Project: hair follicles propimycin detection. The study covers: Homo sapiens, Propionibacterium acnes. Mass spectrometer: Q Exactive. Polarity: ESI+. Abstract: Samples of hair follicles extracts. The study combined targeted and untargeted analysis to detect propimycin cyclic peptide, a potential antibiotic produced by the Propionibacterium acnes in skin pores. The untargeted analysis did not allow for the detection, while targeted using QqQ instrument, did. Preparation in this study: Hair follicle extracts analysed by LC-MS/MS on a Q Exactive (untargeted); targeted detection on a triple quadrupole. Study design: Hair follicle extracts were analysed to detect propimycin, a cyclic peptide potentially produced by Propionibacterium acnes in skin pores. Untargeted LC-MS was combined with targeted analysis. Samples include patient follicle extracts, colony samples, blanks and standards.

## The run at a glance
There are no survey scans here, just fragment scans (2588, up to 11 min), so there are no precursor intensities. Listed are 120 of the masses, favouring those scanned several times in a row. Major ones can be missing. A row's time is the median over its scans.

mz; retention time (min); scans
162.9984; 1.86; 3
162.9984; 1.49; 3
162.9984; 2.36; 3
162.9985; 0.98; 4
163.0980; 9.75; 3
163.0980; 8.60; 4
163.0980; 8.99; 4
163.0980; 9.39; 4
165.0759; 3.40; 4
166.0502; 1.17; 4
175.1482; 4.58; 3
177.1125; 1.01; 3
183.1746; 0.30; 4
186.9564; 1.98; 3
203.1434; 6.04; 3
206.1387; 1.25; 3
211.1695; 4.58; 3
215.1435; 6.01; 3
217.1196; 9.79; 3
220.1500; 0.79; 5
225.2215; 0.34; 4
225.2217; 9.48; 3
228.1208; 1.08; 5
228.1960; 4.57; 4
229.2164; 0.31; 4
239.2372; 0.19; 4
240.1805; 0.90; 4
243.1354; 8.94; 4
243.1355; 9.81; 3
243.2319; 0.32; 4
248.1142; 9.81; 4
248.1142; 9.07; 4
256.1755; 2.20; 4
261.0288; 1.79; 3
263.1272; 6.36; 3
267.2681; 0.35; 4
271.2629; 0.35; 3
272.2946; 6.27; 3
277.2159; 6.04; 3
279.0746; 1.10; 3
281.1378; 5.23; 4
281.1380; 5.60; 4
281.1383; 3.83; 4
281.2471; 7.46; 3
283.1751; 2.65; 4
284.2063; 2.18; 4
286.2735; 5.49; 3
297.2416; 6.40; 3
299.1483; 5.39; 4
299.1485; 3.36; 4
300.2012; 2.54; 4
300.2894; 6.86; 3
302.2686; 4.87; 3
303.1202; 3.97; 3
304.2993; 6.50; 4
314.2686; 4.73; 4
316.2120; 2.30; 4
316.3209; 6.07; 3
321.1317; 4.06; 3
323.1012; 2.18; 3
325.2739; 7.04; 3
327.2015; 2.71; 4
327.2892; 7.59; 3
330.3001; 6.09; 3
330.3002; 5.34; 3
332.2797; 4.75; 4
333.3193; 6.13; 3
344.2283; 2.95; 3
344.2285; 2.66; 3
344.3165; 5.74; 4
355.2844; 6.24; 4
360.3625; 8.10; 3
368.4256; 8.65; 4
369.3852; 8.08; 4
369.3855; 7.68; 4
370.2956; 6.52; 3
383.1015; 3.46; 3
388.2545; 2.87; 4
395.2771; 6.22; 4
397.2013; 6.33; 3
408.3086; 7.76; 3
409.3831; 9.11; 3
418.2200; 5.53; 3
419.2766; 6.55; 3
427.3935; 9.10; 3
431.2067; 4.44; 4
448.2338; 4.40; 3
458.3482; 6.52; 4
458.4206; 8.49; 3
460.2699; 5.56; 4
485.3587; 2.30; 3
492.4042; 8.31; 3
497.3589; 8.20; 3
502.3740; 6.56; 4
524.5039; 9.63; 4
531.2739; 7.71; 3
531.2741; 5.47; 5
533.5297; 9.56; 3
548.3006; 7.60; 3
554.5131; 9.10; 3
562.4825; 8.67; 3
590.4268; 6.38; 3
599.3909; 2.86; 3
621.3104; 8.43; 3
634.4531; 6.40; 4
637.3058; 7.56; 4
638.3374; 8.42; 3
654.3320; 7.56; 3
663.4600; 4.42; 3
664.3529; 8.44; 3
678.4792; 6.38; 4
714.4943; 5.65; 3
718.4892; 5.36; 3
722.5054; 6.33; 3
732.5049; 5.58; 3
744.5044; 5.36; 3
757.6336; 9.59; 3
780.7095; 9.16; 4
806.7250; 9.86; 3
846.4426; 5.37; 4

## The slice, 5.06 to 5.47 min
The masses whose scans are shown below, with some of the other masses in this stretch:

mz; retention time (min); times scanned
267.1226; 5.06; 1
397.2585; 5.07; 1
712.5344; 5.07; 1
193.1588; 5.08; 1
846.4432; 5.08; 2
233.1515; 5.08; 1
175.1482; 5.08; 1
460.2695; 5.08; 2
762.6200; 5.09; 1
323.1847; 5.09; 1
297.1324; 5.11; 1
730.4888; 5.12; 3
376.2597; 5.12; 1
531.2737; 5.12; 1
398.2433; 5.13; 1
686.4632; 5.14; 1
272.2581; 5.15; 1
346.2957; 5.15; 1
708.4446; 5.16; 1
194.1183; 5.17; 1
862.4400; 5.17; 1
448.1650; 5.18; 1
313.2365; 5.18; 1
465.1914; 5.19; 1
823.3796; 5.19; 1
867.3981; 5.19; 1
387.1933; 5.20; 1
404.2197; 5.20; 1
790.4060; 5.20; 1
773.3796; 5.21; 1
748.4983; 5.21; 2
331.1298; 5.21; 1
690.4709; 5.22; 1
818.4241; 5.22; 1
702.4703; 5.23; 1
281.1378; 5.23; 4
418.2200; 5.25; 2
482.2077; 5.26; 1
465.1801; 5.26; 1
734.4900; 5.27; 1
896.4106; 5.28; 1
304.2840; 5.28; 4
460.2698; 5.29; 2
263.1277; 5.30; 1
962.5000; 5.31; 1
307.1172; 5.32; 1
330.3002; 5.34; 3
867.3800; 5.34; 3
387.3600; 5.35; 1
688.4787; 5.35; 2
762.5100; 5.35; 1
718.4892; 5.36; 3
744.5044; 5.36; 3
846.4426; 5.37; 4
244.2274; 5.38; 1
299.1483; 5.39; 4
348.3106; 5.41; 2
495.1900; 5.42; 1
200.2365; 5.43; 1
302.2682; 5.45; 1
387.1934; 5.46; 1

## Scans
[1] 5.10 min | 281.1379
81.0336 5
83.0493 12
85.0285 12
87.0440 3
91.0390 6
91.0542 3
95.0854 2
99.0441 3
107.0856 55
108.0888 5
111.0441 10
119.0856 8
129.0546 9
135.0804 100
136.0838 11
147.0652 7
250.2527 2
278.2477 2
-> Ion formula C15H21O5+; adduct and structure open. Confidence 0.99.
Annotated peaks: 147.0652: C6H11O4+ | 135.0804: C9H11O+ | 129.0546: C6H9O3+ | 119.0856: C9H11+ | 111.0441: C6H7O2+ | 107.0856: C8H11+ | 91.0390: C3H7O3+ | 85.0285: C4H5O2+ | 83.0493: C5H7O+ | 81.0336: C5H5O+
Ranked candidates for C15H22O6 [M+H-H2O]+: 9% Cc1ccc(C2OC(CO)C(O)C(C(O)CO)O2)cc1C | 5% Cc1ccc(C2OCC(O)C(C(O)C(O)CO)O2)c(C)c1 | 86% none of these

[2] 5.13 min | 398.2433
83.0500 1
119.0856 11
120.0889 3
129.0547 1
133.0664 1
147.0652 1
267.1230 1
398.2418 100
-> Low-mass fragments fit 129.0547 C6H9O3+, 119.0856 C9H11+.

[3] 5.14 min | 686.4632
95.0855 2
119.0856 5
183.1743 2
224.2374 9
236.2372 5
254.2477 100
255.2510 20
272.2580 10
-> Ranked ion formulas (unconfirmed): C40H64NO8+ 0.64. The first would be C40H63NO8 as [M+H]+. Under C40H64NO8+: fragments: 272.2580 C16H34NO2+, 254.2477 C16H32NO+, 236.2372 C16H30N+, 224.2374 C15H30N+, 119.0856 C9H11+.

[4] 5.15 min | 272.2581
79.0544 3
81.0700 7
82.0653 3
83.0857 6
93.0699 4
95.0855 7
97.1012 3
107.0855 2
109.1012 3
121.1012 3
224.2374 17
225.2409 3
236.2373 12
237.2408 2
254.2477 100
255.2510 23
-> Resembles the [M+H]+ spectrum of SPB 18:1;O2 (m/z 300.2897); the precursor differs by -C2H4. Likely C16H33NO2, observed as [M+H]+. The link is tentative.
Annotated peaks: 254.2477: C16H32NO+ loss of H2O | 236.2373: C16H30N+ loss of 2 H2O | 224.2374: C15H30N+ loss of CH4O2 | 109.1012: C8H13+ | 107.0855: C8H11+ | 97.1012: C7H13+ | 95.0855: C7H11+ | 93.0699: C7H9+ | 83.0857: C6H11+ | 82.0653: C5H8N+ | 81.0700: C6H9+ | 79.0544: C6H7+

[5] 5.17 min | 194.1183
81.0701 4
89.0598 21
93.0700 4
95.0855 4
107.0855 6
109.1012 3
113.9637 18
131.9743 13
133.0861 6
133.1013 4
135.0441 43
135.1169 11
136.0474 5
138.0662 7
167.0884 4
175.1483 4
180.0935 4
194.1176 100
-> Ion formula C11H16NO2+; adduct and structure open. Confidence 0.96.
Annotated peaks: 194.1176: precursor | 135.0441: C8H7O2+ loss of C3H9N | 133.1013: C10H13+ loss of CH3NO2 | 109.1012: C8H13+ loss of C3H3NO2 | 107.0855: C8H11+ loss of C3H5NO2 | 95.0855: C7H11+ loss of C4H5NO2 | 93.0700: C7H9+ | 81.0701: C6H9+
Ranked candidates for C11H16NO2 [M]+: 12% (4-carboxyphenyl)methyl-trimethylazanium, C[N+](C)(C)Cc1ccc(C(=O)O)cc1 | 88% none of these

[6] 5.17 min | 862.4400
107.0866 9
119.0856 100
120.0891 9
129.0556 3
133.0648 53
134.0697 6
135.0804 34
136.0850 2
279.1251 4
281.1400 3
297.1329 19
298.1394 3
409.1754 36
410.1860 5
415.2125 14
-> Low-mass fragments fit 135.0804 C9H11O+, 119.0856 C9H11+.

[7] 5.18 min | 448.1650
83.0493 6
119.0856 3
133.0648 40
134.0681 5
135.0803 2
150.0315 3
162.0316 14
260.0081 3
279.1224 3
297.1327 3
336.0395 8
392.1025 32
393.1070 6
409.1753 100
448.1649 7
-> Neutral losses: C4H8 to 392.1025. Low-mass fragments fit 83.0493 C5H7O+.

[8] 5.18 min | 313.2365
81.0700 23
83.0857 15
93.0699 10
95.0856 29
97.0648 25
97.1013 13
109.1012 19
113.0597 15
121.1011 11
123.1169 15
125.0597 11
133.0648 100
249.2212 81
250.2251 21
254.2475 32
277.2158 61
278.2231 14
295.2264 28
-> Ion formula C18H33O4+; adduct and structure open. Confidence 0.99.
Annotated peaks: 295.2264: C18H31O3+ loss of H2O | 278.2231: C18H30O2+• | 277.2158: C18H29O2+ loss of 2 H2O | 249.2212: C17H29O+ loss of CH2O2 + H2O | 133.0648: C9H9O+ | 125.0597: C7H9O2+ | 113.0597: C6H9O2+ | 109.1012: C8H13+ | 97.1013: C7H13+ | 97.0648: C6H9O+ | 95.0856: C7H11+ | 93.0699: C7H9+ | 83.0857: C6H11+ | 81.0700: C6H9+

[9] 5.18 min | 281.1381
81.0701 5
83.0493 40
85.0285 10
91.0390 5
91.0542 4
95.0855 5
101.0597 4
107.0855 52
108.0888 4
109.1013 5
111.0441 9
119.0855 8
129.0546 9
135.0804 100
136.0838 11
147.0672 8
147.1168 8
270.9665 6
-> Ion formula C15H21O5+; adduct and structure open. Confidence 0.99.
Annotated peaks: 147.1168: C11H15+ | 135.0804: C9H11O+ | 129.0546: C6H9O3+ | 119.0855: C9H11+ | 111.0441: C6H7O2+ | 109.1013: C8H13+ | 107.0855: C8H11+ | 101.0597: C5H9O2+ | 95.0855: C7H11+ | 91.0542: C7H7+ | 91.0390: C3H7O3+ | 85.0285: C4H5O2+ | 83.0493: C5H7O+ | 81.0701: C6H9+
Ranked candidates for C15H22O6 [M+H-H2O]+: 9% Cc1ccc(C2OC(CO)C(O)C(C(O)CO)O2)cc1C | 5% Cc1ccc(C2OCC(O)C(C(O)C(O)CO)O2)c(C)c1 | 86% none of these

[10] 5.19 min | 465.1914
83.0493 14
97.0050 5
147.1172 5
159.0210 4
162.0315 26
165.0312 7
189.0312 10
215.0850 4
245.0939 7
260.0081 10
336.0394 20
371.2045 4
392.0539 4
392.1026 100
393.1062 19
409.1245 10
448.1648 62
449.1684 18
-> Neutral losses: NH3 to 448.1648. Low-mass fragments fit 83.0493 C5H7O+.

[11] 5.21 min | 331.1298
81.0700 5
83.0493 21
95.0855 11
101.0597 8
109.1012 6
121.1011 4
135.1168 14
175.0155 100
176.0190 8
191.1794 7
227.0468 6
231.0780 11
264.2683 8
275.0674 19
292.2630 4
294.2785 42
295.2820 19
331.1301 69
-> Best ion formula, uncertain: C12H24N2NaO5S+. The call may need more than this one scan. Confidence 0.64.
Annotated peaks: 331.1301: precursor | 275.0674: C8H16N2NaO5S+ loss of C4H8 | 231.0780: C7H16N2NaO3S+ | 227.0468: C7H12N2NaO3S+ | 109.1012: C8H13+ | 101.0597: C5H9O2+ | 95.0855: C7H11+ | 83.0493: C5H7O+ | 81.0700: C6H9+

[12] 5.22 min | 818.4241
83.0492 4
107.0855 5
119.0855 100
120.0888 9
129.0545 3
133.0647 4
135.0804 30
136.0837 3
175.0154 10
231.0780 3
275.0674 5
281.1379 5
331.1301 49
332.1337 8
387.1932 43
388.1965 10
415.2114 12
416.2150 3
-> Low-mass fragments fit 119.0855 C9H11+, 107.0855 C8H11+.

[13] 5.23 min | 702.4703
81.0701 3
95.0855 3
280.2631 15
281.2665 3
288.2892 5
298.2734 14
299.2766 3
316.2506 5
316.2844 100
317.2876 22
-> Ranked ion formulas (unconfirmed): C36H68N3O8S+ 0.13.

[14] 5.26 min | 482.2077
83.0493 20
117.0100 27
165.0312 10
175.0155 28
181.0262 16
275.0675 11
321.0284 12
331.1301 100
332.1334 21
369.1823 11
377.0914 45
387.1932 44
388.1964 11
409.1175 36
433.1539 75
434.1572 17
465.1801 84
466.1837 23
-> Best ion formula, uncertain: C20H38NO8P2+. Confidence 0.72.
Annotated peaks: 465.1801: C20H35O8P2+ loss of NH3 | 433.1539: C19H31O7P2+ | 409.1175: C16H27O8P2+ loss of C4H11N | 369.1823: C19H30O5P+ | 181.0262: C5H10O5P+ | 175.0155: C6H8O4P+ | 165.0312: C5H10O4P+ | 83.0493: C5H7O+

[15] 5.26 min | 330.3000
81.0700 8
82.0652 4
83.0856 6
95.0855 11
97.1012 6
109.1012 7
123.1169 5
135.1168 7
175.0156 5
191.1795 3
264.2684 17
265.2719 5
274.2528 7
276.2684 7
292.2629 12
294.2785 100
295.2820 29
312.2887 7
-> Ion formula C19H40NO3+; adduct and structure open. Confidence 0.96.
Annotated peaks: 312.2887: C19H38NO2+ loss of H2O | 294.2785: C19H36NO+ loss of 2 H2O | 276.2684: C19H34N+ loss of 3 H2O | 264.2684: C18H34N+ | 109.1012: C8H13+ | 97.1012: C7H13+ | 95.0855: C7H11+ | 83.0856: C6H11+ | 81.0700: C6H9+

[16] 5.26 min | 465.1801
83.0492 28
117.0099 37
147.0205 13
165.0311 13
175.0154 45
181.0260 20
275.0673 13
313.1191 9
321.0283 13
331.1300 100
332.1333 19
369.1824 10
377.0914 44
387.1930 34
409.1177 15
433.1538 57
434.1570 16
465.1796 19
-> Best ion formula, uncertain: C20H35O8P2+. Another ion of the same compound would help confirm this. Confidence 0.70.
Annotated peaks: 465.1796: precursor | 433.1538: C19H31O7P2+ loss of CH4O | 409.1177: C16H27O8P2+ loss of C4H8 | 377.0914: C15H23O7P2+ loss of C5H12O | 369.1824: C19H30O5P+ loss of CH5O3P | 321.0283: C11H15O7P2+ | 313.1191: C15H22O5P+ | 181.0260: C5H10O5P+ | 175.0154: C6H8O4P+ | 165.0311: C5H10O4P+ | 147.0205: C5H8O3P+ | 83.0492: C5H7O+

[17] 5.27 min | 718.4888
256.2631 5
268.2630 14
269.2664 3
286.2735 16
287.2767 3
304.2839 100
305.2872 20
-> Ranked ion formulas (unconfirmed): C41H68NO9+ 0.58. The first would be C41H67NO9 as [M+H]+. Under C41H68NO9+: fragment formulas: 304.2839 C17H38NO3+, 286.2735 C17H36NO2+, 268.2630 C17H34NO+, 256.2631 C16H34NO+.

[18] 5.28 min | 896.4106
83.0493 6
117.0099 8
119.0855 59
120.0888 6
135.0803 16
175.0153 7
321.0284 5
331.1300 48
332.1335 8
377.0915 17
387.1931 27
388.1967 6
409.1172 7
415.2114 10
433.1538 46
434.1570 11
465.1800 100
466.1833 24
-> Low-mass fragments fit 119.0855 C9H11+, 83.0493 C5H7O+.

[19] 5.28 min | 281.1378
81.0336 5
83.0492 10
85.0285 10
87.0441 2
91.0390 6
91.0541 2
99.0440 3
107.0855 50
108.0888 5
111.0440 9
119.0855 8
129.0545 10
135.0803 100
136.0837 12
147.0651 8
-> Ion formula C15H21O5+; adduct and structure open. Confidence 0.99.
Annotated peaks: 147.0651: C6H11O4+ | 135.0803: C9H11O+ | 129.0545: C6H9O3+ | 119.0855: C9H11+ | 111.0440: C6H7O2+ | 107.0855: C8H11+ | 91.0390: C3H7O3+ | 85.0285: C4H5O2+ | 83.0492: C5H7O+ | 81.0336: C5H5O+
Ranked candidates for C15H22O6 [M+H-H2O]+: 9% Cc1ccc(C2OC(CO)C(O)C(C(O)CO)O2)cc1C | 5% Cc1ccc(C2OCC(O)C(C(O)C(O)CO)O2)c(C)c1 | 86% none of these

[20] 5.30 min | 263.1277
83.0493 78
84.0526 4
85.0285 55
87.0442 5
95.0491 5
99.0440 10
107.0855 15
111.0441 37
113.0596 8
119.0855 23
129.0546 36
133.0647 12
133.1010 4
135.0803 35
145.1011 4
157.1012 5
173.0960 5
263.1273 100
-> Ion formula C15H19O4+; adduct and structure open. Confidence 0.99.
Annotated peaks: 263.1273: precursor | 173.0960: C12H13O+ loss of C3H6O3 | 157.1012: C12H13+ | 145.1011: C11H13+ | 135.0803: C9H11O+ | 133.1010: C10H13+ | 133.0647: C9H9O+ | 129.0546: C6H9O3+ | 119.0855: C9H11+ | 113.0596: C6H9O2+ | 111.0441: C6H7O2+ | 107.0855: C8H11+ | 99.0440: C5H7O2+ | 95.0491: C6H7O+ | 87.0442: C4H7O2+ | 85.0285: C4H5O2+ | 83.0493: C5H7O+

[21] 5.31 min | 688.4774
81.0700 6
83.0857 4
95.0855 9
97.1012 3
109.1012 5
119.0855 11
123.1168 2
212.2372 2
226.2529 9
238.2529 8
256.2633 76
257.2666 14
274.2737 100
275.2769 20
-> Ranked ion formulas (unconfirmed): C40H66NO8+ 0.64. The first would be C40H65NO8 as [M+H]+. Under C40H66NO8+: fragments: 274.2737 C16H36NO2+, 256.2633 C16H34NO+, 238.2529 C16H32N+, 226.2529 C15H32N+, 119.0855 C9H11+, 109.1012 C8H13+, 95.0855 C7H11+, 83.0857 C6H11+, 81.0700 C6H9+.

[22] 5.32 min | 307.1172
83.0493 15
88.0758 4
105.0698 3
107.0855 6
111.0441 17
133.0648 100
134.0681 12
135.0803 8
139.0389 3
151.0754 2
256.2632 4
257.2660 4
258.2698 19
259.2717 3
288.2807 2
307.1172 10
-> Ion formula C16H19O6+; adduct and structure open. Confidence 0.96.
Annotated peaks: 307.1172: precursor | 135.0803: C9H11O+ | 133.0648: C9H9O+ | 111.0441: C6H7O2+ | 107.0855: C8H11+ | 83.0493: C5H7O+

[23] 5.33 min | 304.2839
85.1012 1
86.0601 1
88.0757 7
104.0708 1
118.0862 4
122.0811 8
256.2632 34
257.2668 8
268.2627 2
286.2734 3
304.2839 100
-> Ion formula C17H38NO3+; adduct and structure open. Confidence 1.00. Likely class: Organonitrogen compounds.
Annotated peaks: 304.2839: precursor | 286.2734: C17H36NO2+ loss of H2O | 268.2627: C17H34NO+ loss of 2 H2O | 256.2632: C16H34NO+ loss of CH4O2 | 122.0811: C4H12NO3+ | 118.0862: C5H12NO2+ | 88.0757: C4H10NO+ | 86.0601: C4H8NO+

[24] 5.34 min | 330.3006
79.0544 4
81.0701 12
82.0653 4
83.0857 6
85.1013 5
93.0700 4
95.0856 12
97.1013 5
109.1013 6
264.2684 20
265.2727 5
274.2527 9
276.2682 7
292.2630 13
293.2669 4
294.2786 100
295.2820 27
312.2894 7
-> Ion formula C19H40NO3+; adduct and structure open. Confidence 0.96.
Annotated peaks: 312.2894: C19H38NO2+ loss of H2O | 294.2786: C19H36NO+ loss of 2 H2O | 276.2682: C19H34N+ loss of 3 H2O | 264.2684: C18H34N+ | 109.1013: C8H13+ | 97.1013: C7H13+ | 95.0856: C7H11+ | 85.1013: C6H13+ | 83.0857: C6H11+ | 82.0653: C5H8N+ | 81.0701: C6H9+

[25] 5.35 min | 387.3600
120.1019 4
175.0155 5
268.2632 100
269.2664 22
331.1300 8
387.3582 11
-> [M]+ of C22H47N2O3; probably CCCCCCCCCCCCCC(=O)NCCC[N+](C)(C)CC(O)CO or a near isomer. Confidence 0.72.
Annotated peaks: 387.3582: precursor | 268.2632: C17H34NO+

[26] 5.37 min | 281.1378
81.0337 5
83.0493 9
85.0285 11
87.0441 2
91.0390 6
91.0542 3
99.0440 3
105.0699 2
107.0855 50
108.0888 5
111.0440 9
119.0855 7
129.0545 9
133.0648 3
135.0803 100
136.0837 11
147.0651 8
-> Ion formula C15H21O5+; adduct and structure open. Confidence 0.99.
Annotated peaks: 147.0651: C6H11O4+ | 135.0803: C9H11O+ | 129.0545: C6H9O3+ | 119.0855: C9H11+ | 111.0440: C6H7O2+ | 107.0855: C8H11+ | 91.0390: C3H7O3+ | 85.0285: C4H5O2+ | 83.0493: C5H7O+ | 81.0337: C5H5O+
Ranked candidates for C15H22O6 [M+H-H2O]+: 9% Cc1ccc(C2OC(CO)C(O)C(C(O)CO)O2)cc1C | 5% Cc1ccc(C2OCC(O)C(C(O)C(O)CO)O2)c(C)c1 | 86% none of these

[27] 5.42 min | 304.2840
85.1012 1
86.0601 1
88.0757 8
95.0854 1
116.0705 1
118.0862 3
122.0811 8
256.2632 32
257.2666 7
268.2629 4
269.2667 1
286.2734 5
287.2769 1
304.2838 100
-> Ion formula C17H38NO3+; adduct and structure open. Confidence 1.00. Likely class: Organonitrogen compounds.
Annotated peaks: 304.2838: precursor | 286.2734: C17H36NO2+ loss of H2O | 268.2629: C17H34NO+ loss of 2 H2O | 256.2632: C16H34NO+ loss of CH4O2 | 122.0811: C4H12NO3+ | 118.0862: C5H12NO2+ | 88.0757: C4H10NO+ | 86.0601: C4H8NO+

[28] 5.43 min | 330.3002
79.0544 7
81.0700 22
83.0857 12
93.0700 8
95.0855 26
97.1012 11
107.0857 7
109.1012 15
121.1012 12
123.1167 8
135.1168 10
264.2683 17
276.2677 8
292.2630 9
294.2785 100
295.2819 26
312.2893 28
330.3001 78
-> Ion formula C19H40NO3+; adduct and structure open. Confidence 0.96.
Annotated peaks: 330.3001: precursor | 312.2893: C19H38NO2+ loss of H2O | 294.2785: C19H36NO+ loss of 2 H2O | 276.2677: C19H34N+ loss of 3 H2O | 264.2683: C18H34N+ | 109.1012: C8H13+ | 107.0857: C8H11+ | 97.1012: C7H13+ | 95.0855: C7H11+ | 93.0700: C7H9+ | 83.0857: C6H11+ | 81.0700: C6H9+ | 79.0544: C6H7+

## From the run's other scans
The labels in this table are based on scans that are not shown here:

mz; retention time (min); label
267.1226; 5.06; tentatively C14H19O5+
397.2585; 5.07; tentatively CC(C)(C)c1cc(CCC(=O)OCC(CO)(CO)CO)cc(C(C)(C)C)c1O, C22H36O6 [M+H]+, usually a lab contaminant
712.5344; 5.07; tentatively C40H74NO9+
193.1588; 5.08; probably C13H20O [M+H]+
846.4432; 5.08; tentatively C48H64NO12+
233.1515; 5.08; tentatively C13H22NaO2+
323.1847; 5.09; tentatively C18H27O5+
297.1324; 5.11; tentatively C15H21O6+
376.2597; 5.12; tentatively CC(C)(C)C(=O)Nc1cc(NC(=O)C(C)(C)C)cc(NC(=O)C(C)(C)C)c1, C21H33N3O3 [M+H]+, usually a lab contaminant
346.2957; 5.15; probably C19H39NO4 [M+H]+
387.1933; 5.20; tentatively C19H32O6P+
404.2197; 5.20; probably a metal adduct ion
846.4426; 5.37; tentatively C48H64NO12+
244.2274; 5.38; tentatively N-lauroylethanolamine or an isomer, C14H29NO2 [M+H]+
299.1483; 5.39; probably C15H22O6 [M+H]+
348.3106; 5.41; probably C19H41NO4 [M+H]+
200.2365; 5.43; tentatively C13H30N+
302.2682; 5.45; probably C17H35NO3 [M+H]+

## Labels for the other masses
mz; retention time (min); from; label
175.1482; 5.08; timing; probably [M+H-H2O]+ of the molecule that gives 193.1588 (C13H20O)
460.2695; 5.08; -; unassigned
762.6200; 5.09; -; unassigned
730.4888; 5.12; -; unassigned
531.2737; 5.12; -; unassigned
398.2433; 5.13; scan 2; unassigned
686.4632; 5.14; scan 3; unassigned
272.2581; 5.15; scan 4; probably C16H33NO2 [M+H]+
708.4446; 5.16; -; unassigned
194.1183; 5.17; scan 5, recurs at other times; C11H16NO2+ (perhaps background, or a peak's tail)
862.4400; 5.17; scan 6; unassigned
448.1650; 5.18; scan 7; unassigned
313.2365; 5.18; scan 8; C18H33O4+
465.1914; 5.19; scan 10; unassigned
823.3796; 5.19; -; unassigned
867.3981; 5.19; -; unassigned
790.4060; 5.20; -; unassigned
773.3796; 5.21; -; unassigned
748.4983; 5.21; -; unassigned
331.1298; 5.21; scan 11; tentatively C12H24N2NaO5S+
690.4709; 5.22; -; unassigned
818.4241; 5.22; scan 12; unassigned
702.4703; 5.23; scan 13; unassigned
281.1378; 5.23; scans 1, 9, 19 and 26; C15H21O5+
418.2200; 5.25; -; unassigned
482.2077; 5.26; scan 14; tentatively C20H38NO8P2+
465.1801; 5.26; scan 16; tentatively C20H35O8P2+
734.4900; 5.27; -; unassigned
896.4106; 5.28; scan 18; unassigned
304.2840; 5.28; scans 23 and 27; C17H38NO3+
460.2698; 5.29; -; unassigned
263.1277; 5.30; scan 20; C15H19O4+
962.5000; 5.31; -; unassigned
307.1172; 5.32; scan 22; C16H19O6+
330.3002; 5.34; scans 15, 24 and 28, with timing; probably [M+H-H2O]+ of the molecule that gives 348.3106 (C19H41NO4)
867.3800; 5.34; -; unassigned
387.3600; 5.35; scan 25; likely CCCCCCCCCCCCCC(=O)NCCC[N+](C)(C)CC(O)CO or an isomer, C22H47N2O3 [M]+, usually a lab contaminant
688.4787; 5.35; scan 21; unassigned
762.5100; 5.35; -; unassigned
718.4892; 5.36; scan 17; unassigned
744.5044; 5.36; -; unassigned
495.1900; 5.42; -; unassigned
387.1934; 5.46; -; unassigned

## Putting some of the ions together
- At 5.08 min, 2 masses probably come from one molecule, C13H20O: 193.1588 [M+H]+ and 175.1482 [M+H-H2O]+.
- At 5.41 min, 2 masses probably come from one molecule, C19H41NO4: 348.3106 [M+H]+ and 330.3002 [M+H-H2O]+.